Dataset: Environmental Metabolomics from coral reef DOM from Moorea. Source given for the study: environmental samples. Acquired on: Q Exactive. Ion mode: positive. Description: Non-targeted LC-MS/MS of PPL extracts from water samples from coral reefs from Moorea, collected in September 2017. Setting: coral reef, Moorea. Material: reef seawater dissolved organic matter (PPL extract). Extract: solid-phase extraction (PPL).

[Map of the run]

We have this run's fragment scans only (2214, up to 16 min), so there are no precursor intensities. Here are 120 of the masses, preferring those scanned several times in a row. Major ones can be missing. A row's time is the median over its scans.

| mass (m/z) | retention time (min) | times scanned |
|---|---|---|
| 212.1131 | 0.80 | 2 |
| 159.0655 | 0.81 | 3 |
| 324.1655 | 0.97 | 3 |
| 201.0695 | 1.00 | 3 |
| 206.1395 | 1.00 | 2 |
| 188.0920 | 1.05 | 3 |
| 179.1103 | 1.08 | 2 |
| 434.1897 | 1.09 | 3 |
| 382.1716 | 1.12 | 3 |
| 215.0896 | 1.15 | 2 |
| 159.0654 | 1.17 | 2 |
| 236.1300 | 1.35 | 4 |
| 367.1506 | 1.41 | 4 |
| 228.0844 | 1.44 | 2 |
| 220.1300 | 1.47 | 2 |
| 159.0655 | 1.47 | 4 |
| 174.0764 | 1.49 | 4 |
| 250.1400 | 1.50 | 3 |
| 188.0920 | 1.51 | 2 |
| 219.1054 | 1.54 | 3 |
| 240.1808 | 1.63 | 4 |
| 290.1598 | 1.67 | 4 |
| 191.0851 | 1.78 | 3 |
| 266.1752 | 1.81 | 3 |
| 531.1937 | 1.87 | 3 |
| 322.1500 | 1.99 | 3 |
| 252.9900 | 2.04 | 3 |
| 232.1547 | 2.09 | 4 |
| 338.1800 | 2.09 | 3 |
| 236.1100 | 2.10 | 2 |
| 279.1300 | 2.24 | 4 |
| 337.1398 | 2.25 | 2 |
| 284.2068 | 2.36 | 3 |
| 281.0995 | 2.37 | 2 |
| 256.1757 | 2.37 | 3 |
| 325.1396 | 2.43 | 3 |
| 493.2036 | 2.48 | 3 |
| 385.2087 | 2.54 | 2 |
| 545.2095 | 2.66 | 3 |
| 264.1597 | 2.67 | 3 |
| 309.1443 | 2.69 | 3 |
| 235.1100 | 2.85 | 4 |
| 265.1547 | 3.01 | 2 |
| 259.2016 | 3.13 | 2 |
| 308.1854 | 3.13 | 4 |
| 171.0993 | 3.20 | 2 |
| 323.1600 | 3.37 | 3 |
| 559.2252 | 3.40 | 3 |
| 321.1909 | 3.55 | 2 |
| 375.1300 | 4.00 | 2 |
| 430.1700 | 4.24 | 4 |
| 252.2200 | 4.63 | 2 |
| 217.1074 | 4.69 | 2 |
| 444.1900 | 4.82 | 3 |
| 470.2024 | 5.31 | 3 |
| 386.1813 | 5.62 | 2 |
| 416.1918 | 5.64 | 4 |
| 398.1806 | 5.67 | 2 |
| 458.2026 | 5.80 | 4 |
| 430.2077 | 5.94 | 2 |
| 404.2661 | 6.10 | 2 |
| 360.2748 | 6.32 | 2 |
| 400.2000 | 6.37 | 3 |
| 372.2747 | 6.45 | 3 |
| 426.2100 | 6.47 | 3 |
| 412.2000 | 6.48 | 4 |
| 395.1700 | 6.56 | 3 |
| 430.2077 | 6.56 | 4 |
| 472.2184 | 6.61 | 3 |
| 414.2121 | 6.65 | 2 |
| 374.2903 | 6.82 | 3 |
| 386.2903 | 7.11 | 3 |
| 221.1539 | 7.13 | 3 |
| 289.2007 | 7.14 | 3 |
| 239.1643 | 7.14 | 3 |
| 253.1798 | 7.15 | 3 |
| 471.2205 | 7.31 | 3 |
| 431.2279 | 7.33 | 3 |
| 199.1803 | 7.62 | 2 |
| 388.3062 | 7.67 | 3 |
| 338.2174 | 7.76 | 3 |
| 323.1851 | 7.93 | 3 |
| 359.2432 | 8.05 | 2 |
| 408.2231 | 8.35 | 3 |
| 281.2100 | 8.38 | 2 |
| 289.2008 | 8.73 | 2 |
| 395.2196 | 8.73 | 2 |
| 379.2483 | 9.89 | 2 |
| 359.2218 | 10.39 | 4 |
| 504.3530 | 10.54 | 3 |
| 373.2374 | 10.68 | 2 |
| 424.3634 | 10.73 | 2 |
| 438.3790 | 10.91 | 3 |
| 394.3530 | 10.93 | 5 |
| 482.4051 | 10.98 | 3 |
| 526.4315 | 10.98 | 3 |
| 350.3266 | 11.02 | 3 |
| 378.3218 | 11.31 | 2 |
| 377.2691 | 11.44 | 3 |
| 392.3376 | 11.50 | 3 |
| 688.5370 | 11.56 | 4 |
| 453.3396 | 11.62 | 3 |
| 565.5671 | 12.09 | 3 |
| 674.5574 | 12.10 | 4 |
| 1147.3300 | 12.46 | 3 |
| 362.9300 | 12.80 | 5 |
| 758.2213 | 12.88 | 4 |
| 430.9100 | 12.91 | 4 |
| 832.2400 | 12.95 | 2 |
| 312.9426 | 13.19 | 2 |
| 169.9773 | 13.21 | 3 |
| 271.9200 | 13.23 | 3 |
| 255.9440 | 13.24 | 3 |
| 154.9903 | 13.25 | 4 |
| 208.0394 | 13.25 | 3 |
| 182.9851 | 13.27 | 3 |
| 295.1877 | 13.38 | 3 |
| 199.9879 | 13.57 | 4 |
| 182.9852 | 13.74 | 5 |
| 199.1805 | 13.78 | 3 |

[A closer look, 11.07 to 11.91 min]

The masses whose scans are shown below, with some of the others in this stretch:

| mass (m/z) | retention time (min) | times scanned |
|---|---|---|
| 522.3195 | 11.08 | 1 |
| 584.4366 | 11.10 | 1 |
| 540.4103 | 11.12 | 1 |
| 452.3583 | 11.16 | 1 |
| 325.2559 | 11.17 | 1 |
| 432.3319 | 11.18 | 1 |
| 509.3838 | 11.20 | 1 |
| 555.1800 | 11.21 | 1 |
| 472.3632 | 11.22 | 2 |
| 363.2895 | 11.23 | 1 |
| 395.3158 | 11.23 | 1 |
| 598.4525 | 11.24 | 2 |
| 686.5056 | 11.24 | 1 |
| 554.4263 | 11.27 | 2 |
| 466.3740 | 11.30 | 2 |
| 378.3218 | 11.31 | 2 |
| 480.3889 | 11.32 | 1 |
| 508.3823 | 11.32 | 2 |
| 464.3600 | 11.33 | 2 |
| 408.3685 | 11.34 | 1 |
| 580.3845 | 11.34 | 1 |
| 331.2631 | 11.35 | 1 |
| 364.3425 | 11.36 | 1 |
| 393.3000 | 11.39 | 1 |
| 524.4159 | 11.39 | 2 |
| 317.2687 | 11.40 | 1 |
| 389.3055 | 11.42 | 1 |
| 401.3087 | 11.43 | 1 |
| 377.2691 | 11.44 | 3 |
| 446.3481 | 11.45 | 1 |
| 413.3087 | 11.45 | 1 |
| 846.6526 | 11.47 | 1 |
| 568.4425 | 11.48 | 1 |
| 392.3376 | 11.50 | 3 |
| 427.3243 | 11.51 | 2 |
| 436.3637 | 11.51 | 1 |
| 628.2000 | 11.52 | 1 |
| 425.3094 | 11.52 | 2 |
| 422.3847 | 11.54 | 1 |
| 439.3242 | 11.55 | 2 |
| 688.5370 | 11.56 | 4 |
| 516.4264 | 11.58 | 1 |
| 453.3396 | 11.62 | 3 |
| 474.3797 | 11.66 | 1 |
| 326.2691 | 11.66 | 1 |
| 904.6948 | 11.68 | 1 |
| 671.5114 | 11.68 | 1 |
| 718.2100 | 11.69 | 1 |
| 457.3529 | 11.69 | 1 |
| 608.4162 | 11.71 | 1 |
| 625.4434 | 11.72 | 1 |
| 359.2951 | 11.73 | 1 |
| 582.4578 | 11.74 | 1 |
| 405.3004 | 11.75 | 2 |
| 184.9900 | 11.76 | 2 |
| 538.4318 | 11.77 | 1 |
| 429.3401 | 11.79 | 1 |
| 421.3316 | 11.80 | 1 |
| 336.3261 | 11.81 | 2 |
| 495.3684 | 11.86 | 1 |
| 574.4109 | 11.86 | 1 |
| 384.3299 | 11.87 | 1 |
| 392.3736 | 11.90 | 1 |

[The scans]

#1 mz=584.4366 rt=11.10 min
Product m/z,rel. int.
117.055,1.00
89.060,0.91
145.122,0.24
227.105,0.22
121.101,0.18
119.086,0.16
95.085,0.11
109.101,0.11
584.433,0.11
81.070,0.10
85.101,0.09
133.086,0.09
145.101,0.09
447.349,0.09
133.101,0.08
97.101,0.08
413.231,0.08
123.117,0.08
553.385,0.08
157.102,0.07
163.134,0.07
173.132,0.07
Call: C29H62NO10+; most likely C29H58O10 as [M+NH4]+. No structure assigned. Confidence 0.95.
Fragment ions:
584.433 C29H62NO10+ (precursor)
173.132 C13H17+
163.134 C8H19O3+
157.102 C12H13+
145.122 C8H17O2+
145.101 C11H13+
133.101 C10H13+
133.086 C6H13O3+
123.117 C9H15+
121.101 C9H13+
119.086 C9H11+
117.055 C5H9O3+
109.101 C8H13+
97.101 C7H13+
95.085 C7H11+
89.060 C4H9O2+
85.101 C6H13+
81.070 C6H9+
Chance of each structure for C29H58O10 [M+NH4]+:
CCCCCCCCCCCCOCCOCCOCCOCCOCCOCCOCCOCC(=O)OC: 11%
other: 89%

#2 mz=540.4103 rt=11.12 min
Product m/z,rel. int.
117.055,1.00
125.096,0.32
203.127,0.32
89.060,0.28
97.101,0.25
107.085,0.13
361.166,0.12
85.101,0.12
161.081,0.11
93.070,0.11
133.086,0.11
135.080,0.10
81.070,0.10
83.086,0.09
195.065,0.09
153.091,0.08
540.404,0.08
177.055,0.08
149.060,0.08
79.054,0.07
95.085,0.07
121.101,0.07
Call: C27H58NO9+; most likely C27H54O9 as [M+NH4]+. No structure assigned. Confidence 0.94. Class: Carboxylic acids and derivatives.
Fragment ions:
203.127 C10H19O4+
195.065 C10H11O4+
177.055 C10H9O3+
161.081 C7H13O4+
153.091 C9H13O2+
149.060 C9H9O2+
135.080 C9H11O+
133.086 C6H13O3+
125.096 C8H13O+
121.101 C9H13+
117.055 C5H9O3+
107.085 C8H11+
97.101 C7H13+
95.085 C7H11+
93.070 C7H9+
89.060 C4H9O2+
85.101 C6H13+
83.086 C6H11+
81.070 C6H9+
79.054 C6H7+
Chance of each structure for C27H54O9 [M+NH4]+:
CCCCCCCCCCCCOCCOCCOCCOCCOCCOCCOCC(=O)OC: 53%
other: 47%

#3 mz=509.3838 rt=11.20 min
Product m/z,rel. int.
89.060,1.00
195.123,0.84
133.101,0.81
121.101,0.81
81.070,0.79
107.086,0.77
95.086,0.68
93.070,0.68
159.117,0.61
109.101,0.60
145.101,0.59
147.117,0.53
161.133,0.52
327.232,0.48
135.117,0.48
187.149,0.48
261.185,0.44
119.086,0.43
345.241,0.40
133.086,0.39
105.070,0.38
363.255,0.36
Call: C30H53O6+; most likely C30H52O6 as [M+H]+. No structure assigned. Confidence 0.94.
Fragment ions:
261.185 C17H25O2+
195.123 C8H19O5+
187.149 C14H19+
161.133 C12H17+
159.117 C12H15+
147.117 C11H15+
145.101 C11H13+
135.117 C10H15+
133.101 C10H13+
121.101 C9H13+
119.086 C9H11+
109.101 C8H13+
107.086 C8H11+
105.070 C8H9+
95.086 C7H11+
93.070 C7H9+
81.070 C6H9+

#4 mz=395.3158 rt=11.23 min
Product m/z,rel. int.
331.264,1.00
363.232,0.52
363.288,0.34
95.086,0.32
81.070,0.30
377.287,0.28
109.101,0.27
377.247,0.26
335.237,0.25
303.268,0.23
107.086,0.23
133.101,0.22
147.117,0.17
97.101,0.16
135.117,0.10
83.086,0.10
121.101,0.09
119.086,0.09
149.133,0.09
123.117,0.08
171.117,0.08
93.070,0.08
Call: Ion formula probably C24H43O4+. Confidence 0.81.
Fragment ions:
331.264 C22H35O2+
303.268 C21H35O+ loss of C3H8O3
171.117 C13H15+
149.133 C11H17+
147.117 C11H15+
135.117 C10H15+
133.101 C10H13+
123.117 C9H15+
121.101 C9H13+
119.086 C9H11+
109.101 C8H13+
107.086 C8H11+
97.101 C7H13+
95.086 C7H11+
93.070 C7H9+
83.086 C6H11+
81.070 C6H9+

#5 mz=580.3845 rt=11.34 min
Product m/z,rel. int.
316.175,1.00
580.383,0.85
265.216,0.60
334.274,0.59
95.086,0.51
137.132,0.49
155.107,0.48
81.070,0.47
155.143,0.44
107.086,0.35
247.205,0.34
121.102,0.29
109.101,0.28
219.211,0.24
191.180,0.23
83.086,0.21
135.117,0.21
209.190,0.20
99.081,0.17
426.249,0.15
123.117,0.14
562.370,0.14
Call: C32H54NO8+; most likely C32H53NO8 as [M+H]+. No structure assigned. Confidence 0.73.
Fragment ions:
580.383 C32H54NO8+ (precursor)
426.249 C22H36NO7+ loss of C10H18O
334.274 C21H36NO2+
316.175 C15H26NO6+
265.216 C17H29O2+
247.205 C17H27O+
219.211 C16H27+
209.190 C14H25O+
191.180 C14H23+
155.143 C10H19O+
155.107 C9H15O2+
137.132 C10H17+
135.117 C10H15+
123.117 C9H15+
121.102 C9H13+
109.101 C8H13+
107.086 C8H11+
99.081 C6H11O+
95.086 C7H11+
83.086 C6H11+
81.070 C6H9+

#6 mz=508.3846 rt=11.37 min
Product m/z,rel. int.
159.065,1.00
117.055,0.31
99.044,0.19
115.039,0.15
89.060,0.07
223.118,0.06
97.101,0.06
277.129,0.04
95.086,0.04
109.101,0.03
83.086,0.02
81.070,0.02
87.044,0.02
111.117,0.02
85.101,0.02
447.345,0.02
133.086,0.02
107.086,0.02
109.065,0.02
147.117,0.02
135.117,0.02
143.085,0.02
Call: C26H54NO8+; most likely C26H50O8 as [M+NH4]+. No structure assigned. Confidence 0.95.
Fragment ions:
277.129 C12H21O7+
223.118 C9H19O6+
159.065 C7H11O4+
117.055 C5H9O3+
115.039 C5H7O3+
99.044 C5H7O2+
97.101 C7H13+
95.086 C7H11+
89.060 C4H9O2+
Chance of each structure for C26H50O8 [M+NH4]+:
CCCCCCCCCCCCCOCCOCCOCCOCCOC(=O)CCC(=O)OC (in silico): 19%
other: 81%

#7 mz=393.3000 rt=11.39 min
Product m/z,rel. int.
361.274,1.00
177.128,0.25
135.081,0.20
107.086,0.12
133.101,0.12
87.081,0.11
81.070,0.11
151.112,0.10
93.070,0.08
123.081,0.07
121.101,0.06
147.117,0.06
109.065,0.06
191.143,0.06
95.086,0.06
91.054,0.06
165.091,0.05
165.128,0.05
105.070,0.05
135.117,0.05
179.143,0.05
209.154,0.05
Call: Ion formula C24H41O4+; adduct and structure open. Confidence 0.99.
Fragment ions:
361.274 C23H37O3+ loss of CH4O
209.154 C13H21O2+ loss of C11H20O2
191.143 C13H19O+
179.143 C12H19O+
177.128 C12H17O+
165.128 C11H17O+
165.091 C10H13O2+
151.112 C10H15O+
147.117 C11H15+
135.117 C10H15+
135.081 C9H11O+
133.101 C10H13+
123.081 C8H11O+
121.101 C9H13+
109.065 C7H9O+
107.086 C8H11+
105.070 C8H9+
95.086 C7H11+
93.070 C7H9+
91.054 C7H7+
87.081 C5H11O+
81.070 C6H9+

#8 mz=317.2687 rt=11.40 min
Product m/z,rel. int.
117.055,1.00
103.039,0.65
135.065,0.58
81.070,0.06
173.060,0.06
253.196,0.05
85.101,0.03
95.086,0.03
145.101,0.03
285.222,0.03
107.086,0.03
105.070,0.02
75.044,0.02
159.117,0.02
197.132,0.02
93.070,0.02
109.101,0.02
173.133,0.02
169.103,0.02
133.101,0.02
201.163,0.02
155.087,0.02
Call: C18H37O4+; most likely C18H36O4 as [M+H]+. No structure assigned. Confidence 0.97.
Fragment ions:
135.065 C5H11O4+ loss of C13H26
117.055 C5H9O3+
103.039 C4H7O3+
81.070 C6H9+

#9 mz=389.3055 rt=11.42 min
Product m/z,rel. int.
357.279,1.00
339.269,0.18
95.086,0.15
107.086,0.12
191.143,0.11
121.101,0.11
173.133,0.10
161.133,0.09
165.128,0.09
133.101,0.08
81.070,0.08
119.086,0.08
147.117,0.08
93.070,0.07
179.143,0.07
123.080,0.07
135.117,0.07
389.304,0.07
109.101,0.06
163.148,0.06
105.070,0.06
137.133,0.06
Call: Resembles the [M+H-H2O]+ spectrum of Deoxycholic acid (CC(CCC(=O)O)C1CCC2C3CCC4CC(O)CCC4(C)C3CC(O)C12C, m/z 375.2894); the precursor differs by +CH2. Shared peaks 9, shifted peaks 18. Ion formula C25H41O3+. Treat the relationship as a lead only.
Fragment ions:
389.304 C25H41O3+ (precursor)
357.279 C24H37O2+ loss of CH4O
339.269 C24H35O+
173.133 C13H17+
163.148 C12H19+
161.133 C12H17+
147.117 C11H15+
137.133 C10H17+
135.117 C10H15+
133.101 C10H13+
121.101 C9H13+
119.086 C9H11+
109.101 C8H13+
107.086 C8H11+
105.070 C8H9+
95.086 C7H11+
93.070 C7H9+
81.070 C6H9+

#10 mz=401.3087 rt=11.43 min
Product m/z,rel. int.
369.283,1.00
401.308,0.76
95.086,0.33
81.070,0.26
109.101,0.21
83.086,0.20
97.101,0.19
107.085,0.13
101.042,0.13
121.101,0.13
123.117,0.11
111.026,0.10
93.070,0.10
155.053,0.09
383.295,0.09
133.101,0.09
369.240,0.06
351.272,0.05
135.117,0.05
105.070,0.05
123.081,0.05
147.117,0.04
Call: Ion formula probably C23H45O3S+. Confidence 0.56.
Fragment ions:
401.308 C23H45O3S+ (precursor)
369.283 C22H41O2S+ loss of CH4O
351.272 C22H39OS+
155.053 C8H11OS+
147.117 C11H15+
135.117 C10H15+
133.101 C10H13+
123.117 C9H15+
123.081 C8H11O+
121.101 C9H13+
111.026 C6H7S+
109.101 C8H13+
107.085 C8H11+
105.070 C8H9+
101.042 C5H9S+
97.101 C7H13+
95.086 C7H11+
93.070 C7H9+
83.086 C6H11+
81.070 C6H9+

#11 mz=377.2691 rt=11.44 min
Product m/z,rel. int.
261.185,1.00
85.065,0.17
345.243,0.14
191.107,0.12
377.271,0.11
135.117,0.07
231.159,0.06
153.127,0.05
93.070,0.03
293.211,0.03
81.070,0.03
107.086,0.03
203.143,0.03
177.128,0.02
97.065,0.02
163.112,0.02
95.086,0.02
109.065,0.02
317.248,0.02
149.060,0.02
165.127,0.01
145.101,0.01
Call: Ion formula C23H37O4+; adduct and structure open. Confidence 0.99.
Fragment ions:
377.271 C23H37O4+ (precursor)
345.243 C22H33O3+ loss of CH4O
261.185 C17H25O2+ loss of C6H12O2
231.159 C12H23O4+ loss of C11H14
191.107 C12H15O2+ loss of C11H22O2
153.127 C10H17O+
135.117 C10H15+
85.065 C5H9O+

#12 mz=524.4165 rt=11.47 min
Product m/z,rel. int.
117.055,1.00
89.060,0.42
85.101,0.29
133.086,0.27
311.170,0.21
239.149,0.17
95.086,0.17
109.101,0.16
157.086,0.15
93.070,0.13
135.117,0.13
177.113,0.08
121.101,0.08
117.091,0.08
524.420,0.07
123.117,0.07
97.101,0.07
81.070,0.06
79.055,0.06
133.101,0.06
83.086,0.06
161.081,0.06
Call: C27H58NO8+; most likely C27H54O8 as [M+NH4]+. No structure assigned. Confidence 0.92.
Fragment ions:
524.420 C27H58NO8+ (precursor)
311.170 C13H27O8+
239.149 C10H23O6+
161.081 C7H13O4+
157.086 C8H13O3+
135.117 C10H15+
133.101 C10H13+
123.117 C9H15+
121.101 C9H13+
117.091 C6H13O2+
117.055 C5H9O3+
109.101 C8H13+
97.101 C7H13+
95.086 C7H11+
93.070 C7H9+
85.101 C6H13+
83.086 C6H11+
81.070 C6H9+
79.055 C6H7+
Chance of each structure for C27H54O8 [M+NH4]+:
CCCCCCCCCCCCCCOCCOCCOCCOCCOCCOCC(=O)OC (in silico): 21%
other: 79%

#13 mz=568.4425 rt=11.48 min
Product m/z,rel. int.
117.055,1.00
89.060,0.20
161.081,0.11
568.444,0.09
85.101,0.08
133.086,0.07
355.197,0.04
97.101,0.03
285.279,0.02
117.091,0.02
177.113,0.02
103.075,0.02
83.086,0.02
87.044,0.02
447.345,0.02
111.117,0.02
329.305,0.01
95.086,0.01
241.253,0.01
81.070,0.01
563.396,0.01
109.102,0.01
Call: C29H62NO9+; most likely C29H58O9 as [M+NH4]+. No structure assigned. Confidence 0.99. Class: Carboxylic acids and derivatives.
Fragment ions:
568.444 C29H62NO9+ (precursor)
161.081 C7H13O4+
133.086 C6H13O3+
117.055 C5H9O3+
89.060 C4H9O2+
85.101 C6H13+
Chance of each structure for C29H58O9 [M+NH4]+:
CCCCCCCCCCCCCCOCCOCCOCCOCCOCCOCCOCC(=O)OC (in silico): 21%
other: 79%

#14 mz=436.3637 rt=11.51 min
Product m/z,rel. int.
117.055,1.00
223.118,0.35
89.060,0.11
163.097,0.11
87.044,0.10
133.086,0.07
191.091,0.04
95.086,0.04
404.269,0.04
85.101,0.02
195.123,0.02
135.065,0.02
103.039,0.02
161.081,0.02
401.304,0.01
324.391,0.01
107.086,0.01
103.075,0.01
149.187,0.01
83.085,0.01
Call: C23H50NO6+; most likely C23H46O6 as [M+NH4]+. No structure assigned. Confidence 0.98.
Fragment ions:
223.118 C9H19O6+
163.097 C7H15O4+
117.055 C5H9O3+
87.044 C4H7O2+
Chance of each structure for C23H46O6 [M+NH4]+:
CCCCCCCCCCCCCCOCCOCCOCCOCC(=O)OC (in silico): 20%
other: 80%

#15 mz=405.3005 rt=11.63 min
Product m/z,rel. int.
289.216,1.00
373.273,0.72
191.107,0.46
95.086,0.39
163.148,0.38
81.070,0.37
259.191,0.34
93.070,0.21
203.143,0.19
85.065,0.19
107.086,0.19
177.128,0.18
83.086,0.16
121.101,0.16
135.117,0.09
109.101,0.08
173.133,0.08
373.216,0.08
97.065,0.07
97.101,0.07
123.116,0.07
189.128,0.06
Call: Ion formula C25H41O4+; adduct and structure open. Confidence 0.97.
Fragment ions:
373.273 C24H37O3+ loss of CH4O
289.216 C19H29O2+ loss of C6H12O2
259.191 C14H27O4+ loss of C11H14
203.143 C14H19O+
191.107 C12H15O2+
189.128 C13H17O+
177.128 C12H17O+
173.133 C13H17+
163.148 C12H19+
135.117 C10H15+
123.116 C9H15+
121.101 C9H13+
109.101 C8H13+
107.086 C8H11+
97.101 C7H13+
97.065 C6H9O+
95.086 C7H11+
93.070 C7H9+
85.065 C5H9O+
83.086 C6H11+
81.070 C6H9+

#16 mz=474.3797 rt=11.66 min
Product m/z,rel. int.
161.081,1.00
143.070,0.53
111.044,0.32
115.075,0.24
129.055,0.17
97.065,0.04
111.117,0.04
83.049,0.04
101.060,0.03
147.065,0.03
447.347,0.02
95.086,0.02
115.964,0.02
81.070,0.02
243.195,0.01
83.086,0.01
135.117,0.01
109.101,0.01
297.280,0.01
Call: C26H52NO6+; most likely C26H48O6 as [M+NH4]+. No structure assigned. Confidence 0.95. Class: Fatty Acyls.
Fragment ions:
161.081 C7H13O4+
143.070 C7H11O3+
129.055 C6H9O3+
115.075 C6H11O2+
111.044 C6H7O2+
97.065 C6H9O+

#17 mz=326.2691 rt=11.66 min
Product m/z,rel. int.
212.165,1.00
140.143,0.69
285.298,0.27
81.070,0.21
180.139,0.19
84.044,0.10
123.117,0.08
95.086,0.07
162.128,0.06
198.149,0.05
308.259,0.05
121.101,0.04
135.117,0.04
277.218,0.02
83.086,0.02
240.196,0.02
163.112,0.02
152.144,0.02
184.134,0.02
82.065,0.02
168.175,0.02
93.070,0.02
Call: Ion formula probably C19H36NO3+. Confidence 0.90.
Fragment ions:
308.259 C19H34NO2+ loss of H2O
212.165 C12H22NO2+ loss of C7H14O
198.149 C11H20NO2+ loss of C8H16O
180.139 C11H18NO+ loss of C8H18O2
162.128 C11H16N+
140.143 C9H18N+ loss of C10H18O3
135.117 C10H15+ loss of C9H21NO3
123.117 C9H15+
121.101 C9H13+
95.086 C7H11+
84.044 C4H6NO+
81.070 C6H9+

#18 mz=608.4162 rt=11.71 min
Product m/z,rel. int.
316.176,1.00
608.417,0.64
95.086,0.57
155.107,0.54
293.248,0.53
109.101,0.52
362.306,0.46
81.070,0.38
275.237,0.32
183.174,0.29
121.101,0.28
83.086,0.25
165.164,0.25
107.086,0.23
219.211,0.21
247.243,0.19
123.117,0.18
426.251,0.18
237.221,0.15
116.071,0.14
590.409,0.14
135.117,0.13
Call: Ion formula C34H58NO8+; adduct and structure open. Confidence 0.99.
Fragment ions:
608.417 C34H58NO8+ (precursor)
362.306 C23H40NO2+
316.176 C15H26NO6+
293.248 C19H33O2+
275.237 C19H31O+
247.243 C18H31+
237.221 C16H29O+
219.211 C16H27+
183.174 C12H23O+
165.164 C12H21+
155.107 C9H15O2+
135.117 C10H15+
123.117 C9H15+
121.101 C9H13+
116.071 C5H10NO2+
109.101 C8H13+
107.086 C8H11+
95.086 C7H11+
83.086 C6H11+
81.070 C6H9+

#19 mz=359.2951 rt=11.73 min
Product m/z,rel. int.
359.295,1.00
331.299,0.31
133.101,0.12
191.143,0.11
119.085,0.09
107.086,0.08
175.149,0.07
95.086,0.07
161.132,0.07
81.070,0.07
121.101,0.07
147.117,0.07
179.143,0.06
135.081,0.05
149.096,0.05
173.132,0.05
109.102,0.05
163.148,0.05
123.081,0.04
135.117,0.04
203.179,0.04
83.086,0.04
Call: Ion formula C24H39O2+; adduct and structure open. Confidence 1.00.
Fragment ions:
359.295 C24H39O2+ (precursor)
331.299 C23H39O+ loss of CO
203.179 C15H23+ loss of C9H16O2
191.143 C13H19O+ loss of C11H20O
179.143 C12H19O+ loss of C12H20O
175.149 C13H19+ loss of C11H20O2
173.132 C13H17+ loss of C11H22O2
163.148 C12H19+ loss of C12H20O2
161.132 C12H17+ loss of C12H22O2
149.096 C10H13O+
147.117 C11H15+
135.117 C10H15+
135.081 C9H11O+
133.101 C10H13+
123.081 C8H11O+
121.101 C9H13+
119.085 C9H11+
109.102 C8H13+
107.086 C8H11+
95.086 C7H11+
83.086 C6H11+
81.070 C6H9+

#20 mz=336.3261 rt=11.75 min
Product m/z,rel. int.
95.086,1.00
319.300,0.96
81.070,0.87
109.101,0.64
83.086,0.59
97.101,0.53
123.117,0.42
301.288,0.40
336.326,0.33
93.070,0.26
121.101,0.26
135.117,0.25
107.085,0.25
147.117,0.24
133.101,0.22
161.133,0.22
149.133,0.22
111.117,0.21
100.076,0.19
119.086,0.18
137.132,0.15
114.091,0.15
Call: C22H42NO+; most likely C22H41NO as [M+H]+. No structure assigned. Confidence 0.95.
Fragment ions:
336.326 C22H42NO+ (precursor)
319.300 C22H39O+ loss of NH3
161.133 C12H17+
149.133 C11H17+ loss of C11H25NO
147.117 C11H15+
137.132 C10H17+ loss of C12H25NO
135.117 C10H15+
133.101 C10H13+
123.117 C9H15+
121.101 C9H13+
119.086 C9H11+
114.091 C6H12NO+
111.117 C8H15+
109.101 C8H13+
107.085 C8H11+
100.076 C5H10NO+
97.101 C7H13+
95.086 C7H11+
93.070 C7H9+
83.086 C6H11+
81.070 C6H9+

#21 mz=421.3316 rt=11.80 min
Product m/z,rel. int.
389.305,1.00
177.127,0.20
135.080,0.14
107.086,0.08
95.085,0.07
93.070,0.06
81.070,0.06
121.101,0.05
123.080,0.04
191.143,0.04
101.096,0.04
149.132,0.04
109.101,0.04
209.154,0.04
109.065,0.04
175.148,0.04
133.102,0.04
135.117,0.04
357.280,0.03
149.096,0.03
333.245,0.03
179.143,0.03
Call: Ion formula C26H45O4+; adduct and structure open. Confidence 0.94.
Fragment ions:
389.305 C25H41O3+ loss of CH4O
191.143 C13H19O+
177.127 C12H17O+
149.132 C11H17+
135.080 C9H11O+
123.080 C8H11O+
121.101 C9H13+
109.101 C8H13+
107.086 C8H11+
101.096 C6H13O+
95.085 C7H11+
93.070 C7H9+
81.070 C6H9+

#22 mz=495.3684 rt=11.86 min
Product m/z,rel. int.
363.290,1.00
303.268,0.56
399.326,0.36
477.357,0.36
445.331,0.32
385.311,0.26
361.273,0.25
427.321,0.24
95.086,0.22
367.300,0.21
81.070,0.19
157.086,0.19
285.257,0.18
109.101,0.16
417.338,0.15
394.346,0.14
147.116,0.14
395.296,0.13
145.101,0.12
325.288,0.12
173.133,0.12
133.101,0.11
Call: C29H51O6+; most likely C29H50O6 as [M+H]+. No structure assigned. Confidence 0.95.
Fragment ions:
477.357 C29H49O5+ loss of H2O
445.331 C28H45O4+
427.321 C28H43O3+
399.326 C27H43O2+
395.296 C27H39O2+
385.311 C26H41O2+
367.300 C26H39O+
363.290 C23H39O3+ loss of C6H12O3
361.273 C23H37O3+ loss of C6H14O3
303.268 C21H35O+ loss of C8H16O5
285.257 C21H33+
173.133 C13H17+
157.086 C8H13O3+
147.116 C11H15+
145.101 C11H13+
133.101 C10H13+
109.101 C8H13+
95.086 C7H11+
81.070 C6H9+

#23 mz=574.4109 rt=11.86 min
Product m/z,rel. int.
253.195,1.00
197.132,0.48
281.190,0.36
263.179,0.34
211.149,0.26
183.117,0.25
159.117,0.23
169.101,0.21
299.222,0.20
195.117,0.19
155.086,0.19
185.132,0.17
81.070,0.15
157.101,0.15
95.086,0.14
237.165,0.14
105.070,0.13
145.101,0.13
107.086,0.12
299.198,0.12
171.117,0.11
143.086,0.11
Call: Ion formula C34H56NO6+; adduct and structure open. Confidence 1.00.
Fragment ions:
299.222 C17H31O4+
281.190 C20H25O+
263.179 C20H23+
253.195 C19H25+
237.165 C18H21+
211.149 C16H19+
197.132 C15H17+
195.117 C15H15+
185.132 C14H17+
183.117 C14H15+
171.117 C13H15+
169.101 C13H13+
159.117 C12H15+
157.101 C12H13+
155.086 C12H11+
145.101 C11H13+
143.086 C11H11+
107.086 C8H11+
105.070 C8H9+
95.086 C7H11+
81.070 C6H9+

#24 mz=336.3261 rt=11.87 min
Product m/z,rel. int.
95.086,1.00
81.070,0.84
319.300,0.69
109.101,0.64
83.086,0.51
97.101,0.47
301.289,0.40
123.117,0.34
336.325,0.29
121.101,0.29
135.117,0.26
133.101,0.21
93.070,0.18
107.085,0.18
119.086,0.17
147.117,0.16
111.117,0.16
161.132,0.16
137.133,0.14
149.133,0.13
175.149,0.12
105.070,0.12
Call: Ion formula C22H42NO+; adduct and structure open. Confidence 0.99.
Fragment ions:
336.325 C22H42NO+ (precursor)
319.300 C22H39O+ loss of NH3
301.289 C22H37+ loss of H2O + NH3
175.149 C13H19+
161.132 C12H17+
149.133 C11H17+ loss of C11H25NO
147.117 C11H15+
137.133 C10H17+ loss of C12H25NO
135.117 C10H15+
133.101 C10H13+
123.117 C9H15+
121.101 C9H13+
119.086 C9H11+
111.117 C8H15+
109.101 C8H13+
107.085 C8H11+
105.070 C8H9+
97.101 C7H13+
95.086 C7H11+
93.070 C7H9+
83.086 C6H11+
81.070 C6H9+

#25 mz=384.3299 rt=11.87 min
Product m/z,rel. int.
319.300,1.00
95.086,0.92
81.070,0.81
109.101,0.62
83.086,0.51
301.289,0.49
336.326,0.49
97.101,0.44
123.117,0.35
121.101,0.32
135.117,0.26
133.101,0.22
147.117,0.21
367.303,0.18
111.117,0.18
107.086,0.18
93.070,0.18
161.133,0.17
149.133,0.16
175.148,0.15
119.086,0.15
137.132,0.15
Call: C23H46NOS+; most likely C23H45NOS as [M+H]+. No structure assigned. Confidence 0.85.
Fragment ions:
367.303 C23H43OS+ loss of NH3
336.326 C22H42NO+ loss of CH4S
319.300 C22H39O+
301.289 C22H37+
175.148 C13H19+
161.133 C12H17+
149.133 C11H17+
147.117 C11H15+
137.132 C10H17+
135.117 C10H15+
133.101 C10H13+
123.117 C9H15+
121.101 C9H13+
119.086 C9H11+
111.117 C8H15+
109.101 C8H13+
107.086 C8H11+
97.101 C7H13+
95.086 C7H11+
93.070 C7H9+
83.086 C6H11+
81.070 C6H9+

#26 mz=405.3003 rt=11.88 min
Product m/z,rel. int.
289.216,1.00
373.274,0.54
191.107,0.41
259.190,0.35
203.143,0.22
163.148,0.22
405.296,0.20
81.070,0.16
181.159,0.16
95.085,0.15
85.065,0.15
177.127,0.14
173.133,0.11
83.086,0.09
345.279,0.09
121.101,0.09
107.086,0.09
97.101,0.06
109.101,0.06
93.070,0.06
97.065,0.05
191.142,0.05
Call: Ion formula C25H41O4+; adduct and structure open. Confidence 0.97.
Fragment ions:
405.296 C25H41O4+ (precursor)
373.274 C24H37O3+ loss of CH4O
345.279 C23H37O2+ loss of C2H4O2
289.216 C19H29O2+ loss of C6H12O2
259.190 C14H27O4+ loss of C11H14
203.143 C14H19O+
191.142 C13H19O+
191.107 C12H15O2+
181.159 C12H21O+
177.127 C12H17O+
173.133 C13H17+
163.148 C12H19+
121.101 C9H13+
109.101 C8H13+
107.086 C8H11+
97.101 C7H13+
97.065 C6H9O+
95.085 C7H11+
93.070 C7H9+
85.065 C5H9O+
83.086 C6H11+
81.070 C6H9+

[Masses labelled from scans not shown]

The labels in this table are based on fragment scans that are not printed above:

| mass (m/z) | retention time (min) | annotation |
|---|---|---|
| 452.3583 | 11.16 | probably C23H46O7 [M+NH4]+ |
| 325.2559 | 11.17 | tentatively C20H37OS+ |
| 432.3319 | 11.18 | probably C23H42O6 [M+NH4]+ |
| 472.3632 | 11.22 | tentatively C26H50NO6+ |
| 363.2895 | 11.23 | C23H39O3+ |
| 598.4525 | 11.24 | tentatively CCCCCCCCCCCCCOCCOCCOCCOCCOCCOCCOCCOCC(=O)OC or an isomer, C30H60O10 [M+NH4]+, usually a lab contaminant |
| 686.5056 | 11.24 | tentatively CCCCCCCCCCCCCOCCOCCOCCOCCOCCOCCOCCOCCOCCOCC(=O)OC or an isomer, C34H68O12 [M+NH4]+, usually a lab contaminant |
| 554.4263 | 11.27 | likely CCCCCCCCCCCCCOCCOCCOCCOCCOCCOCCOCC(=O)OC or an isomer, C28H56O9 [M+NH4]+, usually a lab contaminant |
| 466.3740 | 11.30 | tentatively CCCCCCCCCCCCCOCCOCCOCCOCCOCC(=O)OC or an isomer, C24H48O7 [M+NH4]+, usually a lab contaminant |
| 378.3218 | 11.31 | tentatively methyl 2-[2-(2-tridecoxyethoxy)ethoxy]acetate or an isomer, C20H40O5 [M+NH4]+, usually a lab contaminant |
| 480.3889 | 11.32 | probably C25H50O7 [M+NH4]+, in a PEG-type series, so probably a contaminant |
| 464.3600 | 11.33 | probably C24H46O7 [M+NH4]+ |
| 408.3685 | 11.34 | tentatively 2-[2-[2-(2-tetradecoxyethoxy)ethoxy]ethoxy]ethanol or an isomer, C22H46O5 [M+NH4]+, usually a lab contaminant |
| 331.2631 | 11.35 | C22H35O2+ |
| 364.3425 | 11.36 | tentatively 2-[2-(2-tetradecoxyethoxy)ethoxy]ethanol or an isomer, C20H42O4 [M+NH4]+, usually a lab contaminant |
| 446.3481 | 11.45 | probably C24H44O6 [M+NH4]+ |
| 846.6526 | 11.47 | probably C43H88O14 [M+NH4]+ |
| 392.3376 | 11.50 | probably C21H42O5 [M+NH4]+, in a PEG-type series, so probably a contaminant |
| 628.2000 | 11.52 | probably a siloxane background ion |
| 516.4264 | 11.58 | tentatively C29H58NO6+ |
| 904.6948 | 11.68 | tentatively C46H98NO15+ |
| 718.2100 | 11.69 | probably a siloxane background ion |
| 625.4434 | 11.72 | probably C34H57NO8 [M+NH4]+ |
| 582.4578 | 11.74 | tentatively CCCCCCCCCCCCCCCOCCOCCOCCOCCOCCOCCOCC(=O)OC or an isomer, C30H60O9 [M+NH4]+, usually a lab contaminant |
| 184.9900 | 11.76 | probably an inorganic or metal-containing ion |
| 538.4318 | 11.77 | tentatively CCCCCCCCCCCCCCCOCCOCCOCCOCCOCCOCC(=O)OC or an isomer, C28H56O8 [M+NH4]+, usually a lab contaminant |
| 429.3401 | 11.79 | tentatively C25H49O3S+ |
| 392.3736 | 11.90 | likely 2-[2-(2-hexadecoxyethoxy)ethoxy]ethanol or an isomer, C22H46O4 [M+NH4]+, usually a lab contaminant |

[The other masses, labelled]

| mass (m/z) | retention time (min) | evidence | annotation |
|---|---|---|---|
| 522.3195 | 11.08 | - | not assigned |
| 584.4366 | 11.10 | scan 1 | probably C29H58O10 [M+NH4]+ |
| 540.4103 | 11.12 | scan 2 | probably C27H54O9 [M+NH4]+ |
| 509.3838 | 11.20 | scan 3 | probably C30H52O6 [M+H]+ |
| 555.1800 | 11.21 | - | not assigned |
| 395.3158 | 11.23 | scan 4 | tentatively C24H43O4+ |
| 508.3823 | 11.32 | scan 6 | probably C26H50O8 [M+NH4]+ |
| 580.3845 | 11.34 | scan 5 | probably C32H53NO8 [M+H]+ |
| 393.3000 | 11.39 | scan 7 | C24H41O4+ |
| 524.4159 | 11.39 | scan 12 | probably C27H54O8 [M+NH4]+, in a PEG-type series, so probably a contaminant |
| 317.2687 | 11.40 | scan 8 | probably C18H36O4 [M+H]+ |
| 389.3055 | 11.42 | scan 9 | C25H41O3+ |
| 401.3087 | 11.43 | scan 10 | tentatively C23H45O3S+ |
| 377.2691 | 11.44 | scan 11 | C23H37O4+ |
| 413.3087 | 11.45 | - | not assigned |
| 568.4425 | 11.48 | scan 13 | probably C29H58O9 [M+NH4]+, in a PEG-type series, so probably a contaminant |
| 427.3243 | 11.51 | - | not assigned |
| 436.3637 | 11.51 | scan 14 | probably C23H46O6 [M+NH4]+, in a PEG-type series, so probably a contaminant |
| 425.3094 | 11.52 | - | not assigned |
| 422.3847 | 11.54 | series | likely a PEG-type polymer or detergent, in a series 44.026 Da apart in neutral mass |
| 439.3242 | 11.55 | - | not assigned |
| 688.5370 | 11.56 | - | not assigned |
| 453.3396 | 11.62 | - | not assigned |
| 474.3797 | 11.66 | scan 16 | probably C26H48O6 [M+NH4]+ |
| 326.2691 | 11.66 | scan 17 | tentatively C19H36NO3+ |
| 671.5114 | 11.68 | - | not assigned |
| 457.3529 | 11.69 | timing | probably [M+H]+ of the molecule that gives 474.3797 (C26H48O6) |
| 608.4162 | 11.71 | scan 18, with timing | probably [M+H]+ of the molecule that gives 625.4434 (C34H57NO8) |
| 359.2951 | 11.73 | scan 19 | C24H39O2+ |
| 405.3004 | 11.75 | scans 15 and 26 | C25H41O4+ |
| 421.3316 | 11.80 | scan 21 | C26H45O4+ |
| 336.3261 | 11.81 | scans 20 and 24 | probably C22H41NO [M+H]+ |
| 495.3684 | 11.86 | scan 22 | probably C29H50O6 [M+H]+ |
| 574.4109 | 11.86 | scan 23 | C34H56NO6+ |
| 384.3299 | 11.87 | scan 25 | probably C23H45NOS [M+H]+ |

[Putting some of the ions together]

- At 11.66 min, 2 masses probably come from one molecule, C26H48O6: 474.3797 [M+NH4]+ and 457.3529 [M+H]+.
- At 11.72 min, 2 masses probably come from one molecule, C34H57NO8: 625.4434 [M+NH4]+ and 608.4162 [M+H]+.